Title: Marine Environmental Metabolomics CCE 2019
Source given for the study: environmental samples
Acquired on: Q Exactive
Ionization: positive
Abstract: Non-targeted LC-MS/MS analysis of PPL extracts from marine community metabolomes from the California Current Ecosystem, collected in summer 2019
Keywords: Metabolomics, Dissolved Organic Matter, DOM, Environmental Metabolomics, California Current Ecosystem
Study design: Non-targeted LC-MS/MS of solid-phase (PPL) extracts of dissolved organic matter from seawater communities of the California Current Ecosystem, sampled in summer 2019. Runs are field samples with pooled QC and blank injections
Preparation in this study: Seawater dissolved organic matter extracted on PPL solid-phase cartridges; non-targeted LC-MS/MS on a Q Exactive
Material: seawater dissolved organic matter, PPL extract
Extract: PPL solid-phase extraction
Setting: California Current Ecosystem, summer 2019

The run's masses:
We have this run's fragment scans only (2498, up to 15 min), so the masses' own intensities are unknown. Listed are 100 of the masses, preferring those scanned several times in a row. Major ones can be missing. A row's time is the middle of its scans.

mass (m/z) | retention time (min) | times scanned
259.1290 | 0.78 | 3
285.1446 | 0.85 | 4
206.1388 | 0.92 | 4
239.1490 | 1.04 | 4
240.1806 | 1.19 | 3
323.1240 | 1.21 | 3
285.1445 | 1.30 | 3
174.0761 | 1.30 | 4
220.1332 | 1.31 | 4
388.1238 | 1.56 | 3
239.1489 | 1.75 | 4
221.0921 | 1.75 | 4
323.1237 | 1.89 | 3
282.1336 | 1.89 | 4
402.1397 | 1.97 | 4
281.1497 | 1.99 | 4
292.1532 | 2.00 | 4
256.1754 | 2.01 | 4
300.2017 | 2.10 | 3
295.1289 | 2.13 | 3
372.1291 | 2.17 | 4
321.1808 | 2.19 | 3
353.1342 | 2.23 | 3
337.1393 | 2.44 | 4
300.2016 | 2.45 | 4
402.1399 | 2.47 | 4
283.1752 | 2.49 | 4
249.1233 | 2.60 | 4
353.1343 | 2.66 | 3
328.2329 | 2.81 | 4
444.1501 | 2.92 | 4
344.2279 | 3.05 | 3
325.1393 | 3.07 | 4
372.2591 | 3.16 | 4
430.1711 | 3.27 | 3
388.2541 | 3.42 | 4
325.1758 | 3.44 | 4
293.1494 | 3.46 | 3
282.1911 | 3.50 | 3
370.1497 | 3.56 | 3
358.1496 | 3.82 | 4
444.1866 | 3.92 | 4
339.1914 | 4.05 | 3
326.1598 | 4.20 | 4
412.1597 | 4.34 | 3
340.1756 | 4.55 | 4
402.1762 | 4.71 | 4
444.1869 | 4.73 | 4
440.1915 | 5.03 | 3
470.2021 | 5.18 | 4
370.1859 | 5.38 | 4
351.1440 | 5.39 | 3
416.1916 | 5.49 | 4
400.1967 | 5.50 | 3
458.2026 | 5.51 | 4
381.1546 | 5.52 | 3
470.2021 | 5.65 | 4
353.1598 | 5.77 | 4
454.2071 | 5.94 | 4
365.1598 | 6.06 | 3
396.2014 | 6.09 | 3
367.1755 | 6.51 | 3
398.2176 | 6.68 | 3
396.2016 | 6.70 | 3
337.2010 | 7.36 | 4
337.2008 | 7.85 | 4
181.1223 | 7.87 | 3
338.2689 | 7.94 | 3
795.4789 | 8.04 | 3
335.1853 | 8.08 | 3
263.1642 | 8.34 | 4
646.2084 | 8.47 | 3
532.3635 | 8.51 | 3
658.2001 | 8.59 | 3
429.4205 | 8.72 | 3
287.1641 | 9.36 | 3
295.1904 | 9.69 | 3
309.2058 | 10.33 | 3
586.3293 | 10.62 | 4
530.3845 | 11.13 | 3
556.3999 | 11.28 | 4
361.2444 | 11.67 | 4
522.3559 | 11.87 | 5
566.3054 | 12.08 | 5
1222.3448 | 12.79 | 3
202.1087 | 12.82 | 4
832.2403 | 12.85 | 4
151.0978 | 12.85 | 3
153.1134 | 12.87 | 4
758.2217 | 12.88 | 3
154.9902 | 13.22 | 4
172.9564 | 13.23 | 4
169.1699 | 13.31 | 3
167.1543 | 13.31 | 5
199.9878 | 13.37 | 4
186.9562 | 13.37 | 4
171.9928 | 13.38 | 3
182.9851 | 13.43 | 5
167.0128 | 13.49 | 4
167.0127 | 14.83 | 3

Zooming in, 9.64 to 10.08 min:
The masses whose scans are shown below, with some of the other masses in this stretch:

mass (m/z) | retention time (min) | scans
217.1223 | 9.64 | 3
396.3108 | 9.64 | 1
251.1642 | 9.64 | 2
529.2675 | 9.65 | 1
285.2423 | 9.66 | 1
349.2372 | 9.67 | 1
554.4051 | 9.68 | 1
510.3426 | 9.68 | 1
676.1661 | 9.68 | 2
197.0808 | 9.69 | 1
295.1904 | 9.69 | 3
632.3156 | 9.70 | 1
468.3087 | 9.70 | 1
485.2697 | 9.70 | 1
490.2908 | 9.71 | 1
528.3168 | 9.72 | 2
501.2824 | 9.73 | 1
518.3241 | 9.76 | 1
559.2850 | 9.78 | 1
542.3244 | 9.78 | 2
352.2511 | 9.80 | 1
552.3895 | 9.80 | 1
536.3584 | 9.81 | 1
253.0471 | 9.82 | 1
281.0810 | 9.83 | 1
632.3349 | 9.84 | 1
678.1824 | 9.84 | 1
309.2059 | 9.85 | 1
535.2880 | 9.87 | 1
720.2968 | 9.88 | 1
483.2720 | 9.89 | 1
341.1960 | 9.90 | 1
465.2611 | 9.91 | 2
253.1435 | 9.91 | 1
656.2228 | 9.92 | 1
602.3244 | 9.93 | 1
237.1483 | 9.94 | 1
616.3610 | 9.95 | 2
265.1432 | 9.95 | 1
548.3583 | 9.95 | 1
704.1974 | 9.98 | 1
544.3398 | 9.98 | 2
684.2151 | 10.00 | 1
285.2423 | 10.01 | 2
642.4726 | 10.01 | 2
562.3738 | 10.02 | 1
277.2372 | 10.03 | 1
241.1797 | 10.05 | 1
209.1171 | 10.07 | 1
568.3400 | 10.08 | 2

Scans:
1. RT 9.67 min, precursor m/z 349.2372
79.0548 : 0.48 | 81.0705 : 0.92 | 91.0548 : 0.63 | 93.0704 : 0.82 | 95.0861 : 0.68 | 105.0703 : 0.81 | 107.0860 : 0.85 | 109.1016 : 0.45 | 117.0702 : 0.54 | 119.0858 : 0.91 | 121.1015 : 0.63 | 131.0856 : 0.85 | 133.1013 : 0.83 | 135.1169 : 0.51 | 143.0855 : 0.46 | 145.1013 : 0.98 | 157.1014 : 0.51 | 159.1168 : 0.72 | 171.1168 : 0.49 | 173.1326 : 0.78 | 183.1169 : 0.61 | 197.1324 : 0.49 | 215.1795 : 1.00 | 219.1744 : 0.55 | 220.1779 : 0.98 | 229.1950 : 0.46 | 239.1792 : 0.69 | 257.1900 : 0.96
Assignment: The ion is C21H33O4+. Estimated probability 1.00.
Peak formulas, by exact mass: 257.1900 C18H25O+ (C3H8O3 lost) | 239.1792 C18H23+ | 229.1950 C17H25+ | 219.1744 C15H23O+ | 215.1795 C16H23+ | 183.1169 C14H15+ | 173.1326 C13H17+ | 171.1168 C13H15+ | 159.1168 C12H15+ | 157.1014 C12H13+ | 143.0855 C11H11+ | 135.1169 C10H15+ | 131.0856 C10H11+ | 121.1015 C9H13+ | 119.0858 C9H11+ | 117.0702 C9H9+ | 109.1016 C8H13+ | 107.0860 C8H11+ | 105.0703 C8H9+ | 95.0861 C7H11+ | 93.0704 C7H9+ | 91.0548 C7H7+ | 81.0705 C6H9+ | 79.0548 C6H7+

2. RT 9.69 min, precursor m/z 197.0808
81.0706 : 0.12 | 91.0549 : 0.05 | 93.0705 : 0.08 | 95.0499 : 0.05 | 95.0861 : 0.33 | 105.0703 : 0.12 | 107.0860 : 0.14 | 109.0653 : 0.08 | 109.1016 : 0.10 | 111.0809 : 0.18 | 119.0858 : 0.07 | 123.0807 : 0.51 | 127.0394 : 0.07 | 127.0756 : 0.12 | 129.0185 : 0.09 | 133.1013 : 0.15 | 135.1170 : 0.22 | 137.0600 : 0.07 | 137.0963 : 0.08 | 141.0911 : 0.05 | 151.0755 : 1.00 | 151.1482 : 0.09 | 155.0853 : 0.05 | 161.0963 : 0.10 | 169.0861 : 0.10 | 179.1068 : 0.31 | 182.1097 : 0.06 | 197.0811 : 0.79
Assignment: The ion is C10H13O4+. Estimated probability 1.00.
Peak formulas, by exact mass: 197.0811 C10H13O4+ precursor | 169.0861 C9H13O3+ (CO lost) | 151.0755 C9H11O2+ (CH2O2 lost) | 141.0911 C8H13O2+ (C2O2 lost) | 137.0600 C8H9O2+ (C2H4O2 lost) | 129.0185 C5H5O4+ (C5H8 lost) | 127.0756 C7H11O2+ (C3H2O2 lost) | 127.0394 C6H7O3+ (C4H6O lost) | 123.0807 C8H11O+ (C2H2O3 lost) | 119.0858 C9H11+ (CH2O4 lost) | 111.0809 C7H11O+ (C3H2O3 lost) | 109.1016 C8H13+ (C2O4 lost) | 109.0653 C7H9O+ (C3H4O3 lost) | 107.0860 C8H11+ (C2H2O4 lost) | 105.0703 C8H9+ (C2H4O4 lost) | 95.0861 C7H11+ | 95.0499 C6H7O+ | 93.0705 C7H9+ | 91.0549 C7H7+ | 81.0706 C6H9+

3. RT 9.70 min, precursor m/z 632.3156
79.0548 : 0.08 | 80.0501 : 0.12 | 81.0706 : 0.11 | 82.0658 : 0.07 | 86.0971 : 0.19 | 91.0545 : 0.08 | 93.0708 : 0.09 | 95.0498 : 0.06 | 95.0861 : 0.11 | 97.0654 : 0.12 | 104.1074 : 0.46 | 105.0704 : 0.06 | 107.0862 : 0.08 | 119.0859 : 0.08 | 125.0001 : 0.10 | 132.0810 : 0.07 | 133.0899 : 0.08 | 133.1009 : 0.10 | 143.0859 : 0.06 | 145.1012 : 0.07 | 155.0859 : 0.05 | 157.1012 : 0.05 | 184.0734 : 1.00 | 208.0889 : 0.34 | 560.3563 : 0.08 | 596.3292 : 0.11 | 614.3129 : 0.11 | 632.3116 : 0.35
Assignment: Small ions: 157.1012 C12H13+, 155.0859 C12H11+, 143.0859 C11H11+, 132.0810 C9H10N+, 119.0859 C9H11+, 107.0862 C8H11+, 105.0704 C8H9+, 104.1074 C5H14NO+, 97.0654 C6H9O+, 95.0861 C7H11+, 95.0498 C6H7O+, 91.0545 C7H7+, 86.0971 C5H12N+, 82.0658 C5H8N+, 81.0706 C6H9+, 80.0501 C5H6N+, 79.0548 C6H7+. No formula scored well. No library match.

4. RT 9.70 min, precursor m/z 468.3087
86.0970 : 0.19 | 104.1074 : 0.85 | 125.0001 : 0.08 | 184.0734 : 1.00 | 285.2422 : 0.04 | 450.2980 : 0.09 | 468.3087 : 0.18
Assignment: Fragments are those of a lysophosphatidylcholine. Mass fits LPC 14:0, C22H46NO7P, as [M+H]+.
Peak formulas, by exact mass: 468.3087 C22H47NO7P+ precursor | 450.2980 C22H45NO6P+ (H2O lost) | 184.0734 C5H15NO4P+ | 125.0001 C2H6O4P+ | 104.1074 C5H14NO+ | 86.0970 C5H12N+

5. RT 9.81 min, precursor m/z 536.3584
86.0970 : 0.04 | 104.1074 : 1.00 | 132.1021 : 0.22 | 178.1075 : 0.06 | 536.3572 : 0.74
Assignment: The ion is C30H50NO7+. This scan alone may not settle the call. Estimated probability 0.92.
Peak formulas, by exact mass: 536.3572 C30H50NO7+ precursor | 178.1075 C7H16NO4+ | 132.1021 C6H14NO2+ | 104.1074 C5H14NO+ | 86.0970 C5H12N+

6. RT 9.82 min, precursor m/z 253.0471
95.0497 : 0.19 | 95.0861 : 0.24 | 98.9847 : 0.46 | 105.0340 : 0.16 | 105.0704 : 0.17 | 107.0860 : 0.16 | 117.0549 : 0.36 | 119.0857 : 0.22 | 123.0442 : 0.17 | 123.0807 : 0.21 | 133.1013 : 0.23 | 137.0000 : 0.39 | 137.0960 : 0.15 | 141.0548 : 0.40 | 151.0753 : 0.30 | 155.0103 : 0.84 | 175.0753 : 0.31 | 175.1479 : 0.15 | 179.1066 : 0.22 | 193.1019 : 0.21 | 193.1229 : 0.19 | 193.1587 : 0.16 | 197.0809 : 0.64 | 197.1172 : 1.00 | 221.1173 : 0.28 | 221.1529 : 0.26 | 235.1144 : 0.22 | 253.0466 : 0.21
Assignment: Small ions: 141.0548 C7H9O3+, 123.0442 C7H7O2+, 117.0549 C5H9O3+, 95.0861 C7H11+, 95.0497 C6H7O+. No formula scored well. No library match.

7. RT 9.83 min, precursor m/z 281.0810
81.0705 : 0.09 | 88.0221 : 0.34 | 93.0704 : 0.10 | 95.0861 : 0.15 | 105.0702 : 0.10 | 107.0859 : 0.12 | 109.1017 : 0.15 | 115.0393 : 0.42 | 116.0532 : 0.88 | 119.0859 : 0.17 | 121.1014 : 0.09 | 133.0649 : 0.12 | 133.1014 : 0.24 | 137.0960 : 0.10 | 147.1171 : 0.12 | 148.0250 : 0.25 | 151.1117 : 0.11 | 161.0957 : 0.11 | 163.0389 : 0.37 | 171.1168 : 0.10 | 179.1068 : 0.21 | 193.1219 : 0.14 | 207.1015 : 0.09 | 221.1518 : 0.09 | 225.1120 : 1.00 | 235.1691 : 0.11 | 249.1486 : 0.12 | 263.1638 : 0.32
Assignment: The ion is C10H21N2OS3+. This scan alone may not settle the call.

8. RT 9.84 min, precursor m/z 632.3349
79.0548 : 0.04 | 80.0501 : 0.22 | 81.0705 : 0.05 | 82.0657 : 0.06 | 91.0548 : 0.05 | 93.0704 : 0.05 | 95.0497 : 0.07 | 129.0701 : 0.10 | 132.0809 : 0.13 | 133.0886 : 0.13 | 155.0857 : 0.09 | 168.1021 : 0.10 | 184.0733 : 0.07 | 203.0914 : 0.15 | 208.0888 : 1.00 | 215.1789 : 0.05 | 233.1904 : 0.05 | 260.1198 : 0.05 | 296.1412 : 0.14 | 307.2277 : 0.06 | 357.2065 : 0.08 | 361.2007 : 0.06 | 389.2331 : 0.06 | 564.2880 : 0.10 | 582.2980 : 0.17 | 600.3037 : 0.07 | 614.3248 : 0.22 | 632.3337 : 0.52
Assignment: Best formula C34H50NO8P as [M+H]+; not identified further.
Peak formulas, by exact mass: 632.3337 C34H51NO8P+ precursor | 614.3248 C34H49NO7P+ (H2O lost) | 582.2980 C33H45NO6P+ | 564.2880 C33H43NO5P+ | 389.2331 C23H33O5+ | 361.2007 C14H34O8P+ | 357.2065 C22H29O4+ | 307.2277 C19H31O3+ | 296.1412 C15H23NO3P+ | 233.1904 C16H25O+ | 203.0914 C9H15O5+ | 184.0733 C5H15NO4P+ | 168.1021 C9H14NO2+ | 155.0857 C12H11+ | 132.0809 C9H10N+ | 129.0701 C10H9+ | 95.0497 C6H7O+ | 93.0704 C7H9+ | 91.0548 C7H7+ | 82.0657 C5H8N+ | 81.0705 C6H9+ | 80.0501 C5H6N+ | 79.0548 C6H7+

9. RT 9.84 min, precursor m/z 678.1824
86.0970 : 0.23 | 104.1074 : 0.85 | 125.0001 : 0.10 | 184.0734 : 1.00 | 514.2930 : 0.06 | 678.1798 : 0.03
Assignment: Small ions: 104.1074 C5H14NO+, 86.0970 C5H12N+. No formula scored well. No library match.

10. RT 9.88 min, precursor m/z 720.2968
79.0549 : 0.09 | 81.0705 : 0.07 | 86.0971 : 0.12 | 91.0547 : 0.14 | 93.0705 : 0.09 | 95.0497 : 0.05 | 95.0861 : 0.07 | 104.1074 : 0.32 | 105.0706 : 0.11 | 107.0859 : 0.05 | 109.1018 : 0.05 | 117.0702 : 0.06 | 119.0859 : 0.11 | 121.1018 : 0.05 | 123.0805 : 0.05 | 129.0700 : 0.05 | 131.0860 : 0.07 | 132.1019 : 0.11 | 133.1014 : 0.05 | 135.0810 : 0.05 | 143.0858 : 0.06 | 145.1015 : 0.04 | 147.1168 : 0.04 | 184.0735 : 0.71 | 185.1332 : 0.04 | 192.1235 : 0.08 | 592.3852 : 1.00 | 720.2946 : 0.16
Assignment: Small ions: 143.0858 C11H11+, 132.1019 C6H14NO2+, 131.0860 C10H11+, 123.0805 C8H11O+, 121.1018 C9H13+, 119.0859 C9H11+, 117.0702 C9H9+, 109.1018 C8H13+, 105.0706 C8H9+, 104.1074 C5H14NO+, 95.0861 C7H11+, 95.0497 C6H7O+, 93.0705 C7H9+, 91.0547 C7H7+, 86.0971 C5H12N+, 81.0705 C6H9+, 79.0549 C6H7+. No formula scored well. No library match.

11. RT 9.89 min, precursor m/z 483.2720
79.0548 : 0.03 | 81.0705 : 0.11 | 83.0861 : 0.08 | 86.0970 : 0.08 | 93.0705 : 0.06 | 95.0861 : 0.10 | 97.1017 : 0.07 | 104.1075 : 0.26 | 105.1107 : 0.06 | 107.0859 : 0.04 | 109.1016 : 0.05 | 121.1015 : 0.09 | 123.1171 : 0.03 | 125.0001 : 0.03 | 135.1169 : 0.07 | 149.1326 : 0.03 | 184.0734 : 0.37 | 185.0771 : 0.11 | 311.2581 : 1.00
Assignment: Small ions: 135.1169 C10H15+, 121.1015 C9H13+, 104.1075 C5H14NO+, 97.1017 C7H13+, 95.0861 C7H11+, 93.0705 C7H9+, 86.0970 C5H12N+, 83.0861 C6H11+, 81.0705 C6H9+. No formula scored well. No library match.

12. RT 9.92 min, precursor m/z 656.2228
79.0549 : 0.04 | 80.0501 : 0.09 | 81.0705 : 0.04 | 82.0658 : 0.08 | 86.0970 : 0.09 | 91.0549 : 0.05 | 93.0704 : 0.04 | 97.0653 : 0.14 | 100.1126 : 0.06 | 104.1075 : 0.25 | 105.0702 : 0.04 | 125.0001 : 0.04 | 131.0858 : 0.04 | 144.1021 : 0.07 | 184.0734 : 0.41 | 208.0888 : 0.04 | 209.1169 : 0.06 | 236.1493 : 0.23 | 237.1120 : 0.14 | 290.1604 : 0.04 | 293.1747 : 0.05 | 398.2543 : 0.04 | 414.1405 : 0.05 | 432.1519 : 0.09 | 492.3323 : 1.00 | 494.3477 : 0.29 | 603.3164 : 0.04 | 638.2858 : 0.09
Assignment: Small ions: 144.1021 C7H14NO2+, 104.1075 C5H14NO+, 100.1126 C6H14N+, 97.0653 C6H9O+, 91.0549 C7H7+, 86.0970 C5H12N+, 82.0658 C5H8N+, 80.0501 C5H6N+. No formula scored well. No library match.

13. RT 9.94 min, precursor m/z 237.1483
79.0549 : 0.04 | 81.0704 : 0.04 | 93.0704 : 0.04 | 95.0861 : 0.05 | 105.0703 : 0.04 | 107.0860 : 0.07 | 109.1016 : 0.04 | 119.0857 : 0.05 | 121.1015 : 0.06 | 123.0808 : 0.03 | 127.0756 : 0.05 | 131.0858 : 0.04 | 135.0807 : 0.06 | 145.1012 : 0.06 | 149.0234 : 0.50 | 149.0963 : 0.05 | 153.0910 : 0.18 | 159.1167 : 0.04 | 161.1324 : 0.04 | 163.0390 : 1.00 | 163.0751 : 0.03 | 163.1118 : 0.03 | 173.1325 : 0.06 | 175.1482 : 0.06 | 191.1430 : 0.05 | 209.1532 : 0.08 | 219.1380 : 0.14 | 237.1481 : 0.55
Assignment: The ion is C14H21O3+. Much of the strong signal is not assigned to this ion.

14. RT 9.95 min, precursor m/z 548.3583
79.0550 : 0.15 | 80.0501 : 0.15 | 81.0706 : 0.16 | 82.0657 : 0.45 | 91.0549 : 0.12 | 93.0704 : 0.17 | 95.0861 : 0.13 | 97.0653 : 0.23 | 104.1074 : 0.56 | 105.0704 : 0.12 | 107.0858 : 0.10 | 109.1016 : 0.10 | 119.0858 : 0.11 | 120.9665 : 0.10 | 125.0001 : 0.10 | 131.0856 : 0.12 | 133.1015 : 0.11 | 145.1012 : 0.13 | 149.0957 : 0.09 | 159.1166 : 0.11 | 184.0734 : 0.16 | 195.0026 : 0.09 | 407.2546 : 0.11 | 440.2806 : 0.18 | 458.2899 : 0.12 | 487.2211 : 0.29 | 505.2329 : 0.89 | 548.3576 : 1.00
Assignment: Small ions: 131.0856 C10H11+, 119.0858 C9H11+, 109.1016 C8H13+, 107.0858 C8H11+, 105.0704 C8H9+, 104.1074 C5H14NO+, 97.0653 C6H9O+, 95.0861 C7H11+, 93.0704 C7H9+, 91.0549 C7H7+, 82.0657 C5H8N+, 81.0706 C6H9+, 80.0501 C5H6N+. No formula scored well. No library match.

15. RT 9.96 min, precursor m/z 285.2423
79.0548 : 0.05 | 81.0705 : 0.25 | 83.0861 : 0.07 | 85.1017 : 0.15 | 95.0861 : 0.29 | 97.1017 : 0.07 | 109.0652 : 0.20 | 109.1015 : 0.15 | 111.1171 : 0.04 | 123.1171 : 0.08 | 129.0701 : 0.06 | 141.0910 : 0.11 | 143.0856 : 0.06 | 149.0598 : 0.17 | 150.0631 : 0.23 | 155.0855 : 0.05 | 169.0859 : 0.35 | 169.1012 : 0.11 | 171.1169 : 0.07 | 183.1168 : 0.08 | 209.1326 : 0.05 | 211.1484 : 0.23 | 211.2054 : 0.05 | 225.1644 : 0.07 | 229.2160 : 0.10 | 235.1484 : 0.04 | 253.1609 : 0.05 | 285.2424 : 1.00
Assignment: Best ion formula, uncertain: C17H33O3+. Estimated probability 0.89.
Peak formulas, by exact mass: 285.2424 C17H33O3+ precursor | 229.2160 C14H29O2+ (C3H4O lost) | 211.2054 C14H27O+ (C3H6O2 lost) | 141.0910 C8H13O2+ | 123.1171 C9H15+ | 111.1171 C8H15+ | 109.1015 C8H13+ | 109.0652 C7H9O+ | 97.1017 C7H13+ | 95.0861 C7H11+ | 85.1017 C6H13+ | 83.0861 C6H11+ | 81.0705 C6H9+ | 79.0548 C6H7+

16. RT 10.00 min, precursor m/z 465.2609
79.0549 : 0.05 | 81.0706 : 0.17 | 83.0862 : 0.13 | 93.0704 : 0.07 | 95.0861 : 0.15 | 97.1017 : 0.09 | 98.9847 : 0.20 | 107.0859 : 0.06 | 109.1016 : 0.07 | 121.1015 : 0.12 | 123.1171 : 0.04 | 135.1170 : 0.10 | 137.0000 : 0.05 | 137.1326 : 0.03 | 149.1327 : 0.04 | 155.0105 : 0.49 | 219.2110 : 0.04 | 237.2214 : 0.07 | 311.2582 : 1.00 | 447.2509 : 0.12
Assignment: Best ion formula, uncertain: C22H42O8P+. Estimated probability 0.81.
Peak formulas, by exact mass: 447.2509 C22H40O7P+ (H2O lost) | 311.2582 C19H35O3+ | 237.2214 C16H29O+ | 219.2110 C16H27+ | 155.0105 C3H8O5P+ | 149.1327 C11H17+ | 137.0000 C3H6O4P+ | 135.1170 C10H15+ | 123.1171 C9H15+ | 121.1015 C9H13+ | 109.1016 C8H13+ | 107.0859 C8H11+ | 98.9847 H4O4P+ | 97.1017 C7H13+ | 95.0861 C7H11+ | 93.0704 C7H9+ | 83.0862 C6H11+ | 81.0706 C6H9+ | 79.0549 C6H7+

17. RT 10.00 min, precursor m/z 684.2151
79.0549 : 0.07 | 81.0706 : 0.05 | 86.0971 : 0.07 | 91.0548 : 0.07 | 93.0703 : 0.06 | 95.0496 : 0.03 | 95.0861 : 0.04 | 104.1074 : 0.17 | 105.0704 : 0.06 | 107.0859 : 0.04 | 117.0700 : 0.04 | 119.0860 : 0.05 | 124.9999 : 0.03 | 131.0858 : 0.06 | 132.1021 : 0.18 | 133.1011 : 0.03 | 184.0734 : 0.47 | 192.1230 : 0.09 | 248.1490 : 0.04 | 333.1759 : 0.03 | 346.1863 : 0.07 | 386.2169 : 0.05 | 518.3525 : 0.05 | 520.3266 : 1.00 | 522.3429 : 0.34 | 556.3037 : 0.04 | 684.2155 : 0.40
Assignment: Small ions: 132.1021 C6H14NO2+, 131.0858 C10H11+, 119.0860 C9H11+, 105.0704 C8H9+, 104.1074 C5H14NO+, 93.0703 C7H9+, 91.0548 C7H7+, 86.0971 C5H12N+, 81.0706 C6H9+, 79.0549 C6H7+. No formula scored well. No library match.

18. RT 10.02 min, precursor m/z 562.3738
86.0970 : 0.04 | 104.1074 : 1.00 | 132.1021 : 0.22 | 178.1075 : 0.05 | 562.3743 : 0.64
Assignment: Best ion formula, uncertain: C32H52NO7+. Estimated probability 0.85. Likely class: Glycerolipids.
Peak formulas, by exact mass: 562.3743 C32H52NO7+ precursor | 178.1075 C7H16NO4+ | 132.1021 C6H14NO2+ | 104.1074 C5H14NO+ | 86.0970 C5H12N+

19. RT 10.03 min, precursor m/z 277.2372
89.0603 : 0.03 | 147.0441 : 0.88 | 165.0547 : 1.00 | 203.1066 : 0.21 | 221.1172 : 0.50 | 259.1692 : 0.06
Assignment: The ion is C15H33O4+. Much of the strong signal is not assigned to this ion.

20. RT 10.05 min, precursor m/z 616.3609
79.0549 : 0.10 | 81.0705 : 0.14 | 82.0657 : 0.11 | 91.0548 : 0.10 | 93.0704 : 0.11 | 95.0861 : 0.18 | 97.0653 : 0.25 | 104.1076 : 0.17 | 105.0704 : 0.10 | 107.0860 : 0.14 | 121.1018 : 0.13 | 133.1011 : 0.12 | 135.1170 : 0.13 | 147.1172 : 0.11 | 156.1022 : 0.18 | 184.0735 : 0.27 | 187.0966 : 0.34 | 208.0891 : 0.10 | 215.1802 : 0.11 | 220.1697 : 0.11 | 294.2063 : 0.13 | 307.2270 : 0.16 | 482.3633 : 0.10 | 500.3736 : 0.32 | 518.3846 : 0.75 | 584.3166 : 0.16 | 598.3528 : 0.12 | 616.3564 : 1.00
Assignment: Losses from the precursor: H2O to 598.3528, H3PO4 to 518.3846. Tentative formulas, best first: C31H55NO9P+ 0.87. The first would be C31H54NO9P as [M+H]+. Assuming C31H55NO9P+: assigned ions: 598.3528 C31H53NO8P+, 518.3846 C31H52NO5+, 307.2270 C19H31O3+, 294.2063 C17H28NO3+, 220.1697 C14H22NO+, 215.1802 C16H23+, 187.0966 C9H15O4+, 184.0735 C5H15NO4P+, 156.1022 C8H14NO2+, 147.1172 C11H15+, 135.1170 C10H15+, 121.1018 C9H13+, 107.0860 C8H11+, 105.0704 C8H9+, 104.1076 C5H14NO+, 97.0653 C6H9O+, 95.0861 C7H11+, 93.0704 C7H9+, 91.0548 C7H7+, 82.0657 C5H8N+, 81.0705 C6H9+, 79.0549 C6H7+. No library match.

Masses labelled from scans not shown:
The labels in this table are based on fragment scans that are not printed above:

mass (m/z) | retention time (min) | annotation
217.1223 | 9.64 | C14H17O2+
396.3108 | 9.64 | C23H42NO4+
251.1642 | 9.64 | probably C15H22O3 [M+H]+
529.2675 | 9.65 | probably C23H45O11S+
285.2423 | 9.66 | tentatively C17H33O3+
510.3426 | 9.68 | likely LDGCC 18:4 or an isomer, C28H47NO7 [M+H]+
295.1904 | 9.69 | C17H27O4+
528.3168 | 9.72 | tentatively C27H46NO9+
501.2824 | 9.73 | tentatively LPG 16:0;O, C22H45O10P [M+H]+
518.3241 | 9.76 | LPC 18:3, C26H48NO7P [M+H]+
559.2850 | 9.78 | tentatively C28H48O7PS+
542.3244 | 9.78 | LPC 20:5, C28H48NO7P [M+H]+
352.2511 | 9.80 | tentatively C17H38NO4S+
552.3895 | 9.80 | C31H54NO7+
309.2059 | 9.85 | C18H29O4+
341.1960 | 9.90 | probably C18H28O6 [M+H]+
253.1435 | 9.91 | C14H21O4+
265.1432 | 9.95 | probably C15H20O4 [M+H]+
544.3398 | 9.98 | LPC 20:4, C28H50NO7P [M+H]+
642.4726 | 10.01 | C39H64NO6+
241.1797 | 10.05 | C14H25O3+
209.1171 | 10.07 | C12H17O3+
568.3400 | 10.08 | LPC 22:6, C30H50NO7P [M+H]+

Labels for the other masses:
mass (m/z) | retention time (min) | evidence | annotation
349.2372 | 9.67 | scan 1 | C21H33O4+
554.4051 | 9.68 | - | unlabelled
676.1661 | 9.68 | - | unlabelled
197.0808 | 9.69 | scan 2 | C10H13O4+
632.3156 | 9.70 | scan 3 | unlabelled
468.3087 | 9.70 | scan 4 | LPC 14:0, C22H46NO7P [M+H]+
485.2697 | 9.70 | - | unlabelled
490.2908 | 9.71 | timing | probably [M+Na]+ of the molecule that gives 468.3087 (LPC 14:0)
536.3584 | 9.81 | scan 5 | probably C30H50NO7+
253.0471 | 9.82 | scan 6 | unlabelled
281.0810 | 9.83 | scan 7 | probably C10H21N2OS3+
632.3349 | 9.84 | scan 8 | probably C34H50NO8P [M+H]+
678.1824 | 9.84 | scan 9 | unlabelled
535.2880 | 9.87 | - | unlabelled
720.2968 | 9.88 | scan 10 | unlabelled
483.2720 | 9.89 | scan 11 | unlabelled
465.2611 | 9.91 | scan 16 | tentatively C22H42O8P+
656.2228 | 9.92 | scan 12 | unlabelled
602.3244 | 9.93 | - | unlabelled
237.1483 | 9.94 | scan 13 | probably C14H21O3+ (the spectrum may be mixed)
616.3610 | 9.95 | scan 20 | unlabelled
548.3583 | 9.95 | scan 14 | unlabelled
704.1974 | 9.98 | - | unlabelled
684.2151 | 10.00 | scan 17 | unlabelled
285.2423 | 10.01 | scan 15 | tentatively C17H33O3+
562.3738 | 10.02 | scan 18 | tentatively C32H52NO7+
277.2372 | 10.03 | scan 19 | probably C15H33O4+ (the spectrum may be mixed)

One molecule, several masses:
- At 9.70 min, 2 masses probably come from one molecule, LPC 14:0 (C22H46NO7P): 468.3087 [M+H]+ and 490.2908 [M+Na]+.